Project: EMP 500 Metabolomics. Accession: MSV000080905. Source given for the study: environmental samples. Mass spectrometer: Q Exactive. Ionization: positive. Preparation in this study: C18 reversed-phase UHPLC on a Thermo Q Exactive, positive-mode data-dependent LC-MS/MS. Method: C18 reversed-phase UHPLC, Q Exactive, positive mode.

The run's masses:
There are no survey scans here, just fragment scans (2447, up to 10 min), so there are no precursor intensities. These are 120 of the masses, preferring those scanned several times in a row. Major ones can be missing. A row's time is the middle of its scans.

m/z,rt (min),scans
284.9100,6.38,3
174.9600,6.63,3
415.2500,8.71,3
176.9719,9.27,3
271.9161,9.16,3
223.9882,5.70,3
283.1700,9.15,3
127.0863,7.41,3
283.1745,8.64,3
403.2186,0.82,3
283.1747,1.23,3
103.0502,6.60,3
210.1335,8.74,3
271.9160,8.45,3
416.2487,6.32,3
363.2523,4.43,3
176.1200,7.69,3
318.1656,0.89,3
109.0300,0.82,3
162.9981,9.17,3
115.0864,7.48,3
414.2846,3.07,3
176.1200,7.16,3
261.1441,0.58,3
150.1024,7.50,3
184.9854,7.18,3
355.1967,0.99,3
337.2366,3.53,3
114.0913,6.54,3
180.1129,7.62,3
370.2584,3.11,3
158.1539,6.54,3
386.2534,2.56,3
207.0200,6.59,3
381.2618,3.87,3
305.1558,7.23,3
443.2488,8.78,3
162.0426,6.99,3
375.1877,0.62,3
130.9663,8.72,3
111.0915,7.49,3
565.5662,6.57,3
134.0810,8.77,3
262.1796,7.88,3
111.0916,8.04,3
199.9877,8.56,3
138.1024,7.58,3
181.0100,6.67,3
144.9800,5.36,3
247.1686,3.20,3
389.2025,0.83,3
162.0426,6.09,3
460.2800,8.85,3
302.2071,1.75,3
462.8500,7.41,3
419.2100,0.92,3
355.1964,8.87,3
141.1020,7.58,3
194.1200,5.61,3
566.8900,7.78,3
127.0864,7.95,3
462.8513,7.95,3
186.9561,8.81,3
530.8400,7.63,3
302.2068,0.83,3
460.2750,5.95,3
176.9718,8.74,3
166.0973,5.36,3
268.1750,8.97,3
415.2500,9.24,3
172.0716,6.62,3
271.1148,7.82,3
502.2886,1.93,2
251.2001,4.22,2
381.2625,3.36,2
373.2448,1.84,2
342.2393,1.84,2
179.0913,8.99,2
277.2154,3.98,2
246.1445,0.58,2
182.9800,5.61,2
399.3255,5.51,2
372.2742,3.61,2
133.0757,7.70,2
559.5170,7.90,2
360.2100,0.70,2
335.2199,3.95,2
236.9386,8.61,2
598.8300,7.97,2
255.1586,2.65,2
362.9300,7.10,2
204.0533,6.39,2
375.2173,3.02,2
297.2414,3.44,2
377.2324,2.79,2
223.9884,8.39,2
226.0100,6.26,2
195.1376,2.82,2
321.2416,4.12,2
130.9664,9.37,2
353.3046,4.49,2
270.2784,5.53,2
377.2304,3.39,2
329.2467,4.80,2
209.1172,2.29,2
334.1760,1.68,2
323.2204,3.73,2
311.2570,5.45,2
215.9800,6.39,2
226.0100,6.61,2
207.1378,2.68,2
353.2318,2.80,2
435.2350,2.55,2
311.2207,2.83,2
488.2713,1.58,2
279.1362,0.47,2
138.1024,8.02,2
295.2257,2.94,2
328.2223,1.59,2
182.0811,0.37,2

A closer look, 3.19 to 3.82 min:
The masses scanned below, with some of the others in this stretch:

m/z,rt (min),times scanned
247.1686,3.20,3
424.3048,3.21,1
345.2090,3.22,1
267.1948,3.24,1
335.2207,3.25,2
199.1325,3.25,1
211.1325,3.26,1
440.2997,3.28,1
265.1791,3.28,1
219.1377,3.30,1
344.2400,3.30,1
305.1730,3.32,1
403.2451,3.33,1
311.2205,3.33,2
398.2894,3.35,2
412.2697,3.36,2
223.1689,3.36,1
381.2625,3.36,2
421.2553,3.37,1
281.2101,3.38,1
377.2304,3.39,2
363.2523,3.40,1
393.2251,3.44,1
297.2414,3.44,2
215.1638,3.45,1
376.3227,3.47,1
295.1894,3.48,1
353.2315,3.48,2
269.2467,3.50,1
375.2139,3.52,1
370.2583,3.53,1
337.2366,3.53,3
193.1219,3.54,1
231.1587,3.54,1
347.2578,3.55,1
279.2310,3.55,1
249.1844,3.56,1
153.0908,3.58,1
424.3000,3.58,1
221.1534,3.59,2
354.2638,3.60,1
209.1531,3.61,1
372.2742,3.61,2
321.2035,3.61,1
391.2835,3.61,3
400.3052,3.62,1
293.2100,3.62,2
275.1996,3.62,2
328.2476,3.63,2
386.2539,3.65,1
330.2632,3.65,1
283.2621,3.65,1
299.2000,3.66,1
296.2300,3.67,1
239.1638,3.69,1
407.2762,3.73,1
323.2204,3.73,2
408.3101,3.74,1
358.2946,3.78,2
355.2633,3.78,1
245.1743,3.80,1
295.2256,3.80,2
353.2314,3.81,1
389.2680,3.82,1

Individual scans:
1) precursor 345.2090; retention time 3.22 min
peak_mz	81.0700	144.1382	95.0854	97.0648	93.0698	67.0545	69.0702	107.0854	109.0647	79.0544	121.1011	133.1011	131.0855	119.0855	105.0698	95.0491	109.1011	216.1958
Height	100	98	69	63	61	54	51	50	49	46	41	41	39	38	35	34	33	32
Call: Fragments with one fitting formula: 133.1011 C10H13+, 131.0855 C10H11+, 119.0855 C9H11+, 109.1011 C8H13+, 107.0854 C8H11+, 105.0698 C8H9+, 95.0854 C7H11+, 93.0698 C7H9+, 81.0700 C6H9+, 79.0544 C6H7+, 69.0702 C5H9+, 67.0545 C5H7+.

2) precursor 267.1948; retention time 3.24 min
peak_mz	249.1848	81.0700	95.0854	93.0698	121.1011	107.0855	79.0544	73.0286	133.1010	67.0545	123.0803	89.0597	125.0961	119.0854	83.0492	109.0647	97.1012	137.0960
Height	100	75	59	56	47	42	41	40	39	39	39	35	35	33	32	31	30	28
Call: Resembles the [M+H-2H2O]+ spectrum of FA 18:2;O3 (m/z 293.2111); the precursor differs by -C2H2. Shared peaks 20, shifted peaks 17. That gives C16H27O3+. The formula is firmer than the structure.
Assigned peaks:
  67.0545: C5H7+
  79.0544: C6H7+
  81.0700: C6H9+
  83.0492: C5H7O+
  93.0698: C7H9+
  95.0854: C7H11+
  97.1012: C7H13+
  107.0855: C8H11+
  109.0647: C7H9O+
  119.0854: C9H11+
  123.0803: C8H11O+
  125.0961: C8H13O+
  133.1010: C10H13+
  137.0960: C9H13O+
  249.1848: C16H25O2+ (H2O lost)

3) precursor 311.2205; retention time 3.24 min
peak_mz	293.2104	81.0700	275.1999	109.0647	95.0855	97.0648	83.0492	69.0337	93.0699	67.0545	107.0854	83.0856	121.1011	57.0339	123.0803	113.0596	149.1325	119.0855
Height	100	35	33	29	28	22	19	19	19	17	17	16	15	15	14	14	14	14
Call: Ion formula C18H31O4+; adduct and structure open. Confidence 1.00.
Assigned peaks:
  57.0339: C3H5O+
  67.0545: C5H7+
  69.0337: C4H5O+
  81.0700: C6H9+
  83.0492: C5H7O+
  83.0856: C6H11+
  93.0699: C7H9+
  95.0855: C7H11+
  97.0648: C6H9O+
  107.0854: C8H11+
  109.0647: C7H9O+
  113.0596: C6H9O2+
  119.0855: C9H11+
  123.0803: C8H11O+
  149.1325: C11H17+
  275.1999: C18H27O2+ (2 H2O lost)
  293.2104: C18H29O3+ (H2O lost)

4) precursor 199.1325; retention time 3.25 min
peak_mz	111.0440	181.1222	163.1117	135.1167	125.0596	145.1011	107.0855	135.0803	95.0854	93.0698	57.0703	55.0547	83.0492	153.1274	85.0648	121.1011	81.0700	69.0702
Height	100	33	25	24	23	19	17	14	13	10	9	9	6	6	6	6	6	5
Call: Ion formula C11H19O3+; adduct and structure open. Confidence 1.00.
Assigned peaks:
  55.0547: C4H7+
  57.0703: C4H9+
  69.0702: C5H9+
  81.0700: C6H9+
  83.0492: C5H7O+
  85.0648: C5H9O+
  93.0698: C7H9+
  95.0854: C7H11+
  107.0855: C8H11+ (C3H8O3 lost)
  111.0440: C6H7O2+ (C5H12O lost)
  125.0596: C7H9O2+ (C4H10O lost)
  135.0803: C9H11O+
  135.1167: C10H15+ (CH2O2 + H2O lost)
  145.1011: C11H13+ (3 H2O lost)
  153.1274: C10H17O+ (CH2O2 lost)
  163.1117: C11H15O+ (2 H2O lost)
  181.1222: C11H17O2+ (H2O lost)

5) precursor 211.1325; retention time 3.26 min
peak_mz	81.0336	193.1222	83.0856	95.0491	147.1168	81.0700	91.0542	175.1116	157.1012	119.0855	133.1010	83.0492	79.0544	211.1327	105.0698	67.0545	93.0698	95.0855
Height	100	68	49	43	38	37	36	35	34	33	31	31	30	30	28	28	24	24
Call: Ion formula C12H19O3+; adduct and structure open. Confidence 1.00.
Assigned peaks:
  67.0545: C5H7+
  79.0544: C6H7+
  81.0336: C5H5O+
  81.0700: C6H9+
  83.0492: C5H7O+
  83.0856: C6H11+
  91.0542: C7H7+
  93.0698: C7H9+
  95.0491: C6H7O+
  95.0855: C7H11+
  105.0698: C8H9+
  119.0855: C9H11+ (C3H8O3 lost)
  133.1010: C10H13+ (C2H6O3 lost)
  147.1168: C11H15+ (CH2O2 + H2O lost)
  157.1012: C12H13+ (3 H2O lost)
  175.1116: C12H15O+ (2 H2O lost)
  193.1222: C12H17O2+ (H2O lost)
  211.1327: C12H19O3+ precursor

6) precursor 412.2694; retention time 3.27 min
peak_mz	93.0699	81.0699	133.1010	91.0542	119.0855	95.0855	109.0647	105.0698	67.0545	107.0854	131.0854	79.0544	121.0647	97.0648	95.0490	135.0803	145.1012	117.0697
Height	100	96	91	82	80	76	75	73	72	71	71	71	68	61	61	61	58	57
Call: C22H38NO6+; most likely C22H34O6 as [M+NH4]+. No structure assigned. Confidence 0.97.
Assigned peaks:
  67.0545: C5H7+
  79.0544: C6H7+
  81.0699: C6H9+
  91.0542: C7H7+
  93.0699: C7H9+
  95.0490: C6H7O+
  95.0855: C7H11+
  97.0648: C6H9O+
  105.0698: C8H9+
  107.0854: C8H11+
  109.0647: C7H9O+
  117.0697: C9H9+
  119.0855: C9H11+
  121.0647: C8H9O+
  131.0854: C10H11+
  133.1010: C10H13+
  135.0803: C9H11O+
  145.1012: C11H13+

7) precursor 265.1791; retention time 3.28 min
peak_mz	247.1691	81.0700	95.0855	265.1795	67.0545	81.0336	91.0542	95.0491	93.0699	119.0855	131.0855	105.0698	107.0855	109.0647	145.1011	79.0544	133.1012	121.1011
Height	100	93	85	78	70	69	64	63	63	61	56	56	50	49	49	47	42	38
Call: Ion formula C16H25O3+; adduct and structure open. Confidence 1.00.
Assigned peaks:
  67.0545: C5H7+
  79.0544: C6H7+
  81.0336: C5H5O+
  81.0700: C6H9+
  91.0542: C7H7+
  93.0699: C7H9+
  95.0491: C6H7O+
  95.0855: C7H11+
  105.0698: C8H9+
  107.0855: C8H11+
  109.0647: C7H9O+
  119.0855: C9H11+
  131.0855: C10H11+
  133.1012: C10H13+
  145.1011: C11H13+
  247.1691: C16H23O2+ (H2O lost)
  265.1795: C16H25O3+ precursor

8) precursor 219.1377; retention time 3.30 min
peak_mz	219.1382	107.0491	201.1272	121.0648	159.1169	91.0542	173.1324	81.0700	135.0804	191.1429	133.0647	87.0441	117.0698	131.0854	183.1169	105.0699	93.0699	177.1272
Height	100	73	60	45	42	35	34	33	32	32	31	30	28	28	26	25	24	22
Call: Ion formula C14H19O2+; adduct and structure open. Confidence 1.00.
Assigned peaks:
  81.0700: C6H9+
  87.0441: C4H7O2+
  91.0542: C7H7+
  93.0699: C7H9+
  105.0699: C8H9+
  107.0491: C7H7O+
  117.0698: C9H9+
  121.0648: C8H9O+ (C6H10O lost)
  131.0854: C10H11+ (C4H8O2 lost)
  133.0647: C9H9O+ (C5H10O lost)
  135.0804: C9H11O+ (C5H8O lost)
  159.1169: C12H15+ (C2H4O2 lost)
  173.1324: C13H17+ (CH2O2 lost)
  177.1272: C12H17O+ (C2H2O lost)
  183.1169: C14H15+ (2 H2O lost)
  191.1429: C13H19O+ (CO lost)
  201.1272: C14H17O+ (H2O lost)
  219.1382: C14H19O2+ precursor

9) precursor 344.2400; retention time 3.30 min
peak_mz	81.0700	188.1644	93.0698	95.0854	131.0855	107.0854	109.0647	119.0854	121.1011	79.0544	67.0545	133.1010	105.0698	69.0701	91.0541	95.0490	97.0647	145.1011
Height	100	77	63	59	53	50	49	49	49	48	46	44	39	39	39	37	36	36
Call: Ion formula C18H34NO5+; adduct and structure open. Confidence 1.00.
Assigned peaks:
  67.0545: C5H7+
  69.0701: C5H9+
  79.0544: C6H7+
  81.0700: C6H9+
  91.0541: C7H7+
  93.0698: C7H9+
  95.0490: C6H7O+
  95.0854: C7H11+
  97.0647: C6H9O+
  105.0698: C8H9+
  107.0854: C8H11+
  109.0647: C7H9O+
  119.0854: C9H11+
  131.0855: C10H11+
  133.1010: C10H13+
  145.1011: C11H13+
  188.1644: C10H22NO2+

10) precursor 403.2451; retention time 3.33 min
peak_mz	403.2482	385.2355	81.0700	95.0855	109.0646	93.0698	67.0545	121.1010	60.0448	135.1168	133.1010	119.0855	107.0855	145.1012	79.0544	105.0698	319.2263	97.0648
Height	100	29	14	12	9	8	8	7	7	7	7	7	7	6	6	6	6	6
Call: Ion formula C22H36NaO5+; adduct and structure open. Confidence 1.00.
Assigned peaks:
  67.0545: C5H7+
  79.0544: C6H7+
  81.0700: C6H9+
  93.0698: C7H9+
  95.0855: C7H11+
  97.0648: C6H9O+
  105.0698: C8H9+
  107.0855: C8H11+
  109.0646: C7H9O+
  119.0855: C9H11+
  133.1010: C10H13+
  135.1168: C10H15+
  145.1012: C11H13+
  319.2263: C20H31O3+ (C2H5NaO2 lost)
  385.2355: C22H34NaO4+ (H2O lost)
  403.2482: C22H36NaO5+ precursor

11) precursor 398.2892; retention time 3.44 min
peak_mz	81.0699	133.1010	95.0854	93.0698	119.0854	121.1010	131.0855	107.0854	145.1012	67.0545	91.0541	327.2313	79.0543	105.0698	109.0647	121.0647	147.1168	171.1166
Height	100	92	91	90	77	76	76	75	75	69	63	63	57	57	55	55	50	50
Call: C22H40NO5+; most likely C22H36O5 as [M+NH4]+. No structure assigned. Confidence 0.94.
Assigned peaks:
  67.0545: C5H7+
  79.0543: C6H7+
  81.0699: C6H9+
  91.0541: C7H7+
  93.0698: C7H9+
  95.0854: C7H11+
  105.0698: C8H9+
  107.0854: C8H11+
  109.0647: C7H9O+
  119.0854: C9H11+
  121.0647: C8H9O+
  131.0855: C10H11+
  133.1010: C10H13+
  145.1012: C11H13+
  147.1168: C11H15+
  171.1166: C13H15+
  327.2313: C22H31O2+

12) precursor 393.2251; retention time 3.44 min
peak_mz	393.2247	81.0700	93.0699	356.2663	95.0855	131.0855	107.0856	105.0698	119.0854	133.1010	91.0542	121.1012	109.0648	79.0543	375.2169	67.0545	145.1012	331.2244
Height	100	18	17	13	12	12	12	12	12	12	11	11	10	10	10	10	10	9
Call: Ion formula C22H33O6+; adduct and structure open. Confidence 0.98.
Assigned peaks:
  67.0545: C5H7+
  79.0543: C6H7+
  81.0700: C6H9+
  91.0542: C7H7+
  93.0699: C7H9+
  95.0855: C7H11+
  105.0698: C8H9+
  107.0856: C8H11+
  109.0648: C7H9O+
  119.0854: C9H11+
  131.0855: C10H11+
  133.1010: C10H13+
  145.1012: C11H13+
  375.2169: C22H31O5+ (H2O lost)
  393.2247: C22H33O6+ precursor

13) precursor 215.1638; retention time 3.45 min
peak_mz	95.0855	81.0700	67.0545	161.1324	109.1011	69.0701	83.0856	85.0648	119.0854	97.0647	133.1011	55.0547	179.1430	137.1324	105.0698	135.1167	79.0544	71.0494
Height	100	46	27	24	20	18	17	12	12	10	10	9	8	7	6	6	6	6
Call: Ion formula C12H23O3+; adduct and structure open. Confidence 1.00.
Assigned peaks:
  55.0547: C4H7+
  67.0545: C5H7+
  69.0701: C5H9+
  71.0494: C4H7O+
  79.0544: C6H7+
  81.0700: C6H9+
  83.0856: C6H11+
  85.0648: C5H9O+
  95.0855: C7H11+
  97.0647: C6H9O+
  105.0698: C8H9+
  109.1011: C8H13+
  119.0854: C9H11+
  133.1011: C10H13+
  135.1167: C10H15+
  137.1324: C10H17+ (C2H6O3 lost)
  161.1324: C12H17+ (3 H2O lost)
  179.1430: C12H19O+ (2 H2O lost)

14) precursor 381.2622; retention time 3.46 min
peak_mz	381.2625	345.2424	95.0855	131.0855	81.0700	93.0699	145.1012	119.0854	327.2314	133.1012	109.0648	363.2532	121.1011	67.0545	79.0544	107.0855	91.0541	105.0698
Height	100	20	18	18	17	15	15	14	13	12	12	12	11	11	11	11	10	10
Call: Elutes with scan 11, and the two masses fit one molecule, C22H36O5, as [M+NH4]+ there and [M+H]+ here. The ion is then C22H37O5+.
Assigned peaks:
  67.0545: C5H7+
  79.0544: C6H7+
  81.0700: C6H9+
  91.0541: C7H7+
  93.0699: C7H9+
  95.0855: C7H11+
  105.0698: C8H9+
  107.0855: C8H11+
  109.0648: C7H9O+
  119.0854: C9H11+
  131.0855: C10H11+
  133.1012: C10H13+
  145.1012: C11H13+
  327.2314: C22H31O2+ (3 H2O lost)
  345.2424: C22H33O3+ (2 H2O lost)
  363.2532: C22H35O4+ (H2O lost)
  381.2625: C22H37O5+ precursor

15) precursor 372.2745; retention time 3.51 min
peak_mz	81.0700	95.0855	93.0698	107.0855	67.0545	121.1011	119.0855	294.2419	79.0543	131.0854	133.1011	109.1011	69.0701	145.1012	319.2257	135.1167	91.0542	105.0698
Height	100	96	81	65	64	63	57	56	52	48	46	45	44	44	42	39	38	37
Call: Ion formula C20H38NO5+; adduct and structure open. Confidence 0.99.
Assigned peaks:
  67.0545: C5H7+
  69.0701: C5H9+
  79.0543: C6H7+
  81.0700: C6H9+
  91.0542: C7H7+
  93.0698: C7H9+
  95.0855: C7H11+
  105.0698: C8H9+
  107.0855: C8H11+
  109.1011: C8H13+
  119.0855: C9H11+
  131.0854: C10H11+
  133.1011: C10H13+
  135.1167: C10H15+
  145.1012: C11H13+
  294.2419: C18H32NO2+ (C2H6O3 lost)
  319.2257: C20H31O3+ (2 H2O + NH3 lost)

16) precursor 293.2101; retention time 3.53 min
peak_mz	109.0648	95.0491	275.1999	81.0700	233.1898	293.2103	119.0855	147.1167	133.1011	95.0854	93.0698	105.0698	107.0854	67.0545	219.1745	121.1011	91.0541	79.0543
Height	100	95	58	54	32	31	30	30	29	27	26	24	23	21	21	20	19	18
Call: Ion formula C18H29O3+; adduct and structure open. Confidence 1.00.
Assigned peaks:
  67.0545: C5H7+
  79.0543: C6H7+
  81.0700: C6H9+
  91.0541: C7H7+
  93.0698: C7H9+
  95.0491: C6H7O+
  95.0854: C7H11+
  105.0698: C8H9+
  107.0854: C8H11+
  109.0648: C7H9O+
  119.0855: C9H11+
  133.1011: C10H13+
  147.1167: C11H15+
  219.1745: C15H23O+ (C3H6O2 lost)
  233.1898: C16H25O+ (C2H4O2 lost)
  275.1999: C18H27O2+ (H2O lost)
  293.2103: C18H29O3+ precursor

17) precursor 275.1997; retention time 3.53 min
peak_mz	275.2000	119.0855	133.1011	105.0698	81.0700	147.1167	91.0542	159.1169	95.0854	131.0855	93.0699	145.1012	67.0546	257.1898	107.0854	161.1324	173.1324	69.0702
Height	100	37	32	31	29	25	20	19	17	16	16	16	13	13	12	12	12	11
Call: Ion formula C18H27O2+; adduct and structure open. Confidence 1.00. Likely class: Fatty Acyls.
Assigned peaks:
  67.0546: C5H7+
  69.0702: C5H9+
  81.0700: C6H9+
  91.0542: C7H7+
  93.0699: C7H9+
  95.0854: C7H11+
  105.0698: C8H9+
  107.0854: C8H11+
  119.0855: C9H11+
  131.0855: C10H11+
  133.1011: C10H13+
  145.1012: C11H13+
  147.1167: C11H15+
  159.1169: C12H15+
  161.1324: C12H17+
  173.1324: C13H17+
  257.1898: C18H25O+ (H2O lost)
  275.2000: C18H27O2+ precursor

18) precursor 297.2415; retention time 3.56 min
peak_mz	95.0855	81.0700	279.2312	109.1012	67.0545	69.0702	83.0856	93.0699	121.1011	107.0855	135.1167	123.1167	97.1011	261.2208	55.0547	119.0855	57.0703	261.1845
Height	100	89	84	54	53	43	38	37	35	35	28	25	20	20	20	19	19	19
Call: Ion formula C18H33O3+; adduct and structure open. Confidence 1.00.
Assigned peaks:
  55.0547: C4H7+
  57.0703: C4H9+
  67.0545: C5H7+
  69.0702: C5H9+
  81.0700: C6H9+
  83.0856: C6H11+
  93.0699: C7H9+
  95.0855: C7H11+
  97.1011: C7H13+
  107.0855: C8H11+
  109.1012: C8H13+
  119.0855: C9H11+
  123.1167: C9H15+
  135.1167: C10H15+
  261.2208: C18H29O+ (2 H2O lost)
  279.2312: C18H31O2+ (H2O lost)

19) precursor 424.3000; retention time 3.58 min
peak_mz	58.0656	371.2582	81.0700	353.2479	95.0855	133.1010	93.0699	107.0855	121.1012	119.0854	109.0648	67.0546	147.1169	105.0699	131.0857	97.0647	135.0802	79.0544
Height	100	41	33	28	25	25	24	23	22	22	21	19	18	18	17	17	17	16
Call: Fragments with one fitting formula: 147.1169 C11H15+, 133.1010 C10H13+, 131.0857 C10H11+, 119.0854 C9H11+, 107.0855 C8H11+, 105.0699 C8H9+, 95.0855 C7H11+, 93.0699 C7H9+, 81.0700 C6H9+, 79.0544 C6H7+, 67.0546 C5H7+, 58.0656 C3H8N+.

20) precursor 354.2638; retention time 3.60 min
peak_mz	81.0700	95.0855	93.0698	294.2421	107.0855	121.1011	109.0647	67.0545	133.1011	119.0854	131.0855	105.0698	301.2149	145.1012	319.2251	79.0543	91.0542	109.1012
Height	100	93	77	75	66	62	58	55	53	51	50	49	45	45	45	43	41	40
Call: Ion formula C20H36NO4+; adduct and structure open. Confidence 1.00.
Assigned peaks:
  67.0545: C5H7+
  79.0543: C6H7+
  81.0700: C6H9+
  91.0542: C7H7+
  93.0698: C7H9+
  95.0855: C7H11+
  105.0698: C8H9+
  107.0855: C8H11+
  109.0647: C7H9O+
  109.1012: C8H13+
  119.0854: C9H11+
  131.0855: C10H11+
  133.1011: C10H13+
  145.1012: C11H13+
  294.2421: C18H32NO2+ (C2H4O2 lost)
  301.2149: C20H29O2+ (2 H2O + NH3 lost)
  319.2251: C20H31O3+ (H2O + NH3 lost)

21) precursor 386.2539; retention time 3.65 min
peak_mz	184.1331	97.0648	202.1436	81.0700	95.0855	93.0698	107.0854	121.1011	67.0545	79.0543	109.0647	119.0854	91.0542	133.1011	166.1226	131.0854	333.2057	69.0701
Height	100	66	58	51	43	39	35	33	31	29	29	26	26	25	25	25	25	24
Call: Tentative composition C20H36NO6+. Confidence 0.79.
Assigned peaks:
  67.0545: C5H7+
  69.0701: C5H9+
  79.0543: C6H7+
  81.0700: C6H9+
  91.0542: C7H7+
  93.0698: C7H9+
  95.0855: C7H11+
  97.0648: C6H9O+
  107.0854: C8H11+
  109.0647: C7H9O+
  119.0854: C9H11+
  131.0854: C10H11+
  133.1011: C10H13+
  166.1226: C10H16NO+
  184.1331: C10H18NO2+
  202.1436: C10H20NO3+
  333.2057: C20H29O4+ (2 H2O + NH3 lost)

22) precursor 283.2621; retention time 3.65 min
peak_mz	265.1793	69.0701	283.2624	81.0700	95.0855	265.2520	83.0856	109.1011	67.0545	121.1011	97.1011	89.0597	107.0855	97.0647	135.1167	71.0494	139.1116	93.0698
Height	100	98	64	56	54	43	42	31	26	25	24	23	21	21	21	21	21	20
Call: C18H35O2+; most likely C18H34O2 as [M+H]+. No structure assigned. Confidence 0.79.
Assigned peaks:
  67.0545: C5H7+
  69.0701: C5H9+
  71.0494: C4H7O+
  81.0700: C6H9+
  83.0856: C6H11+
  93.0698: C7H9+
  95.0855: C7H11+
  97.0647: C6H9O+
  97.1011: C7H13+
  107.0855: C8H11+
  109.1011: C8H13+
  135.1167: C10H15+
  139.1116: C9H15O+
  265.2520: C18H33O+ (H2O lost)
  283.2624: C18H35O2+ precursor

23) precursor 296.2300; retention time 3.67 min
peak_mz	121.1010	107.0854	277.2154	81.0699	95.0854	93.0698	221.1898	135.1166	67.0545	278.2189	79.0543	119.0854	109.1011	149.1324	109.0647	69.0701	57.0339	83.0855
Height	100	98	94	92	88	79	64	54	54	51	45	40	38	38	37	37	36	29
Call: Ion formula C18H31O3+; adduct and structure open. The selected precursor is its M+1 isotope peak. Confidence 0.96.

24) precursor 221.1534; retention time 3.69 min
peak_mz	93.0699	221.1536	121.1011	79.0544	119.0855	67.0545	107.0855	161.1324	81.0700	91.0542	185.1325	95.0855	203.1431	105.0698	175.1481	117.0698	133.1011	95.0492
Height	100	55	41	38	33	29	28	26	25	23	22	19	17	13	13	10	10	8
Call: Ion formula C14H21O2+; adduct and structure open. Confidence 1.00.
Assigned peaks:
  67.0545: C5H7+
  79.0544: C6H7+
  81.0700: C6H9+
  91.0542: C7H7+
  93.0699: C7H9+
  95.0492: C6H7O+
  95.0855: C7H11+
  105.0698: C8H9+
  107.0855: C8H11+
  117.0698: C9H9+
  119.0855: C9H11+
  133.1011: C10H13+ (C4H8O2 lost)
  161.1324: C12H17+ (C2H4O2 lost)
  175.1481: C13H19+ (CH2O2 lost)
  185.1325: C14H17+ (2 H2O lost)
  203.1431: C14H19O+ (H2O lost)
  221.1536: C14H21O2+ precursor

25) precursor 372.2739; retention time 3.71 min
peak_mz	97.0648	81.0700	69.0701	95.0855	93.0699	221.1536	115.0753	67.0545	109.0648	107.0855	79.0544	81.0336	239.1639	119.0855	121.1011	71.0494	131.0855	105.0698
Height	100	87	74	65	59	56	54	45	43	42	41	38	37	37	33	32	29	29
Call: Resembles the [M+NH4]+ spectrum of 14-hydroxy-14-(hydroxymethyl)-5,9-dimethyltetracyclo[11.2.1.0,.0,]hexadecane-5-carboxylic acid (CC1(C(=O)O)CCCC2(C)C3CCC4CC3(CCC12)CC4(O)CO, m/z 354.2639); the precursor differs by +H2O. (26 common, 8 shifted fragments) That gives C20H38NO5+. The formula is firmer than the structure.
Assigned peaks:
  67.0545: C5H7+
  69.0701: C5H9+
  71.0494: C4H7O+
  79.0544: C6H7+
  81.0700: C6H9+
  93.0699: C7H9+
  95.0855: C7H11+
  97.0648: C6H9O+
  105.0698: C8H9+
  107.0855: C8H11+
  109.0648: C7H9O+
  115.0753: C6H11O2+
  119.0855: C9H11+
  131.0855: C10H11+

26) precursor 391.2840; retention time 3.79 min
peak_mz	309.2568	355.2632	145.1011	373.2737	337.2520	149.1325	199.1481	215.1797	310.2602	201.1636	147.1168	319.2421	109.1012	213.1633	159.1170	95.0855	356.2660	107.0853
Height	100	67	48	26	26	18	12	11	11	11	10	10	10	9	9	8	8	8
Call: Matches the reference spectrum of 12-Ketolithocholic acid. Formula C24H38O4, ion [M+H]+, structure CC(CCC(=O)O)C1CCC2C3CCC4CC(O)CCC4(C)C3CC(=O)C12C.
Assigned peaks:
  95.0855: C7H11+
  107.0853: C8H11+
  109.1012: C8H13+
  145.1011: C11H13+
  147.1168: C11H15+
  149.1325: C11H17+
  159.1170: C12H15+
  199.1481: C15H19+
  201.1636: C15H21+
  213.1633: C16H21+
  215.1797: C16H23+
  309.2568: C23H33+
  319.2421: C24H31+
  337.2520: C24H33O+ (3 H2O lost)
  355.2632: C24H35O2+ (2 H2O lost)
  373.2737: C24H37O3+ (H2O lost)

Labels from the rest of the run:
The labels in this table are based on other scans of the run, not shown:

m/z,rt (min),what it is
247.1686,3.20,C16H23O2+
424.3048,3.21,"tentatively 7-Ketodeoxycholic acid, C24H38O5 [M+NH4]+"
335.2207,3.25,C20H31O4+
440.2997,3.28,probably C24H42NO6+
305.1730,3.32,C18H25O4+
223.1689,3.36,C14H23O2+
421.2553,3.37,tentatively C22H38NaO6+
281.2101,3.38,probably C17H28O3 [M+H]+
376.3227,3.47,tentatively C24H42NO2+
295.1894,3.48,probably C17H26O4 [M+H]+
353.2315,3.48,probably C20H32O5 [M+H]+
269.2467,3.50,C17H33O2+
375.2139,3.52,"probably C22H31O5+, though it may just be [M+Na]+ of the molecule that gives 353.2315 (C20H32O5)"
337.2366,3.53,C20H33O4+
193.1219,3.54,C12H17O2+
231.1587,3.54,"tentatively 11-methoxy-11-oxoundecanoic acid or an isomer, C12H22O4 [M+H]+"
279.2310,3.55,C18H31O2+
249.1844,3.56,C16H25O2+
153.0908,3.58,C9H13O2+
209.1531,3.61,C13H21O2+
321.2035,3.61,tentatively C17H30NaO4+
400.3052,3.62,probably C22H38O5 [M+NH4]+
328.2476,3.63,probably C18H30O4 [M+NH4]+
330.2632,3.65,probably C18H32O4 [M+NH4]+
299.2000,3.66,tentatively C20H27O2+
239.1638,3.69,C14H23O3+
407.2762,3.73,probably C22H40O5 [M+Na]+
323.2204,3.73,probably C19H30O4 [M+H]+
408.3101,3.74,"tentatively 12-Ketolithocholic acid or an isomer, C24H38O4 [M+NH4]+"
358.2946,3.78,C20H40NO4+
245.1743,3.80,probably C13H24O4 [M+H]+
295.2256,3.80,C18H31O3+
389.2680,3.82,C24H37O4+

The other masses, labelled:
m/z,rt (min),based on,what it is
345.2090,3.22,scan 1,not assigned
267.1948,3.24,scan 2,C16H27O3+
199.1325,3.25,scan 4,C11H19O3+
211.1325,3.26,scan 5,C12H19O3+
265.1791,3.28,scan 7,C16H25O3+
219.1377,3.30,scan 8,C14H19O2+
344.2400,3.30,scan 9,C18H34NO5+
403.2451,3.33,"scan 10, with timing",probably [M+Na]+ of the molecule that gives 398.2894 (C22H36O5)
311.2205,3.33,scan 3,C18H31O4+
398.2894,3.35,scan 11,probably C22H36O5 [M+NH4]+
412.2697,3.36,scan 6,probably C22H34O6 [M+NH4]+
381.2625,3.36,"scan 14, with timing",probably [M+H]+ of the molecule that gives 398.2894 (C22H36O5)
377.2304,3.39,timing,probably [M+H-H2O]+ of the molecule that gives 412.2697 (C22H34O6)
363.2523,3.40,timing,probably [M+H-H2O]+ of the molecule that gives 398.2894 (C22H36O5)
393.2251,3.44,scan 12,C22H33O6+
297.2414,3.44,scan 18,C18H33O3+
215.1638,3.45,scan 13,C12H23O3+
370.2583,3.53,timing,probably [M+NH4]+ of the molecule that gives 353.2315 (C20H32O5)
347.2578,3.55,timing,probably [M+H-2H2O]+ of the molecule that gives 400.3052 (C22H38O5)
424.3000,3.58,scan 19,not assigned
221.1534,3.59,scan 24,C14H21O2+
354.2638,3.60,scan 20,C20H36NO4+
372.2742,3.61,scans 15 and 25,C20H38NO5+
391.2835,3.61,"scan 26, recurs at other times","putatively 12-Ketolithocholic acid, C24H38O4 [M+H]+ (perhaps background, or a peak's tail)"
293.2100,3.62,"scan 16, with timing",probably [M+H-H2O]+ of the molecule that gives 328.2476 (C18H30O4)
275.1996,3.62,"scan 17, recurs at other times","C18H27O2+ (perhaps background, or a peak's tail)"
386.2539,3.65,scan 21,tentatively C20H36NO6+
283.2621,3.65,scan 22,probably C18H34O2 [M+H]+
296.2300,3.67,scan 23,perhaps an isotope peak of C18H31O3+
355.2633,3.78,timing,probably [M+H-2H2O]+ of the molecule that gives 408.3101 (tentatively 12-Ketolithocholic acid or an isomer)
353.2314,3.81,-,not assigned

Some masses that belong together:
- At 3.35 min, 4 masses probably come from one molecule, C22H36O5: 398.2894 [M+NH4]+, 381.2625 [M+H]+, 403.2451 [M+Na]+ and 363.2523 [M+H-H2O]+.
- At 3.36 min, 2 masses probably come from one molecule, C22H34O6: 412.2697 [M+NH4]+ and 377.2304 [M+H-H2O]+.
- At 3.48 min, 2 masses probably come from one molecule, C20H32O5: 353.2315 [M+H]+ and 370.2583 [M+NH4]+.
- At 3.62 min, 2 masses probably come from one molecule, C22H38O5: 400.3052 [M+NH4]+ and 347.2578 [M+H-2H2O]+.
- At 3.63 min, 2 masses probably come from one molecule, C18H30O4: 328.2476 [M+NH4]+ and 293.2100 [M+H-H2O]+.
- At 3.74 min, 2 masses probably come from one molecule, tentatively 12-Ketolithocholic acid or an isomer (C24H38O4): 408.3101 [M+NH4]+ and 355.2633 [M+H-2H2O]+.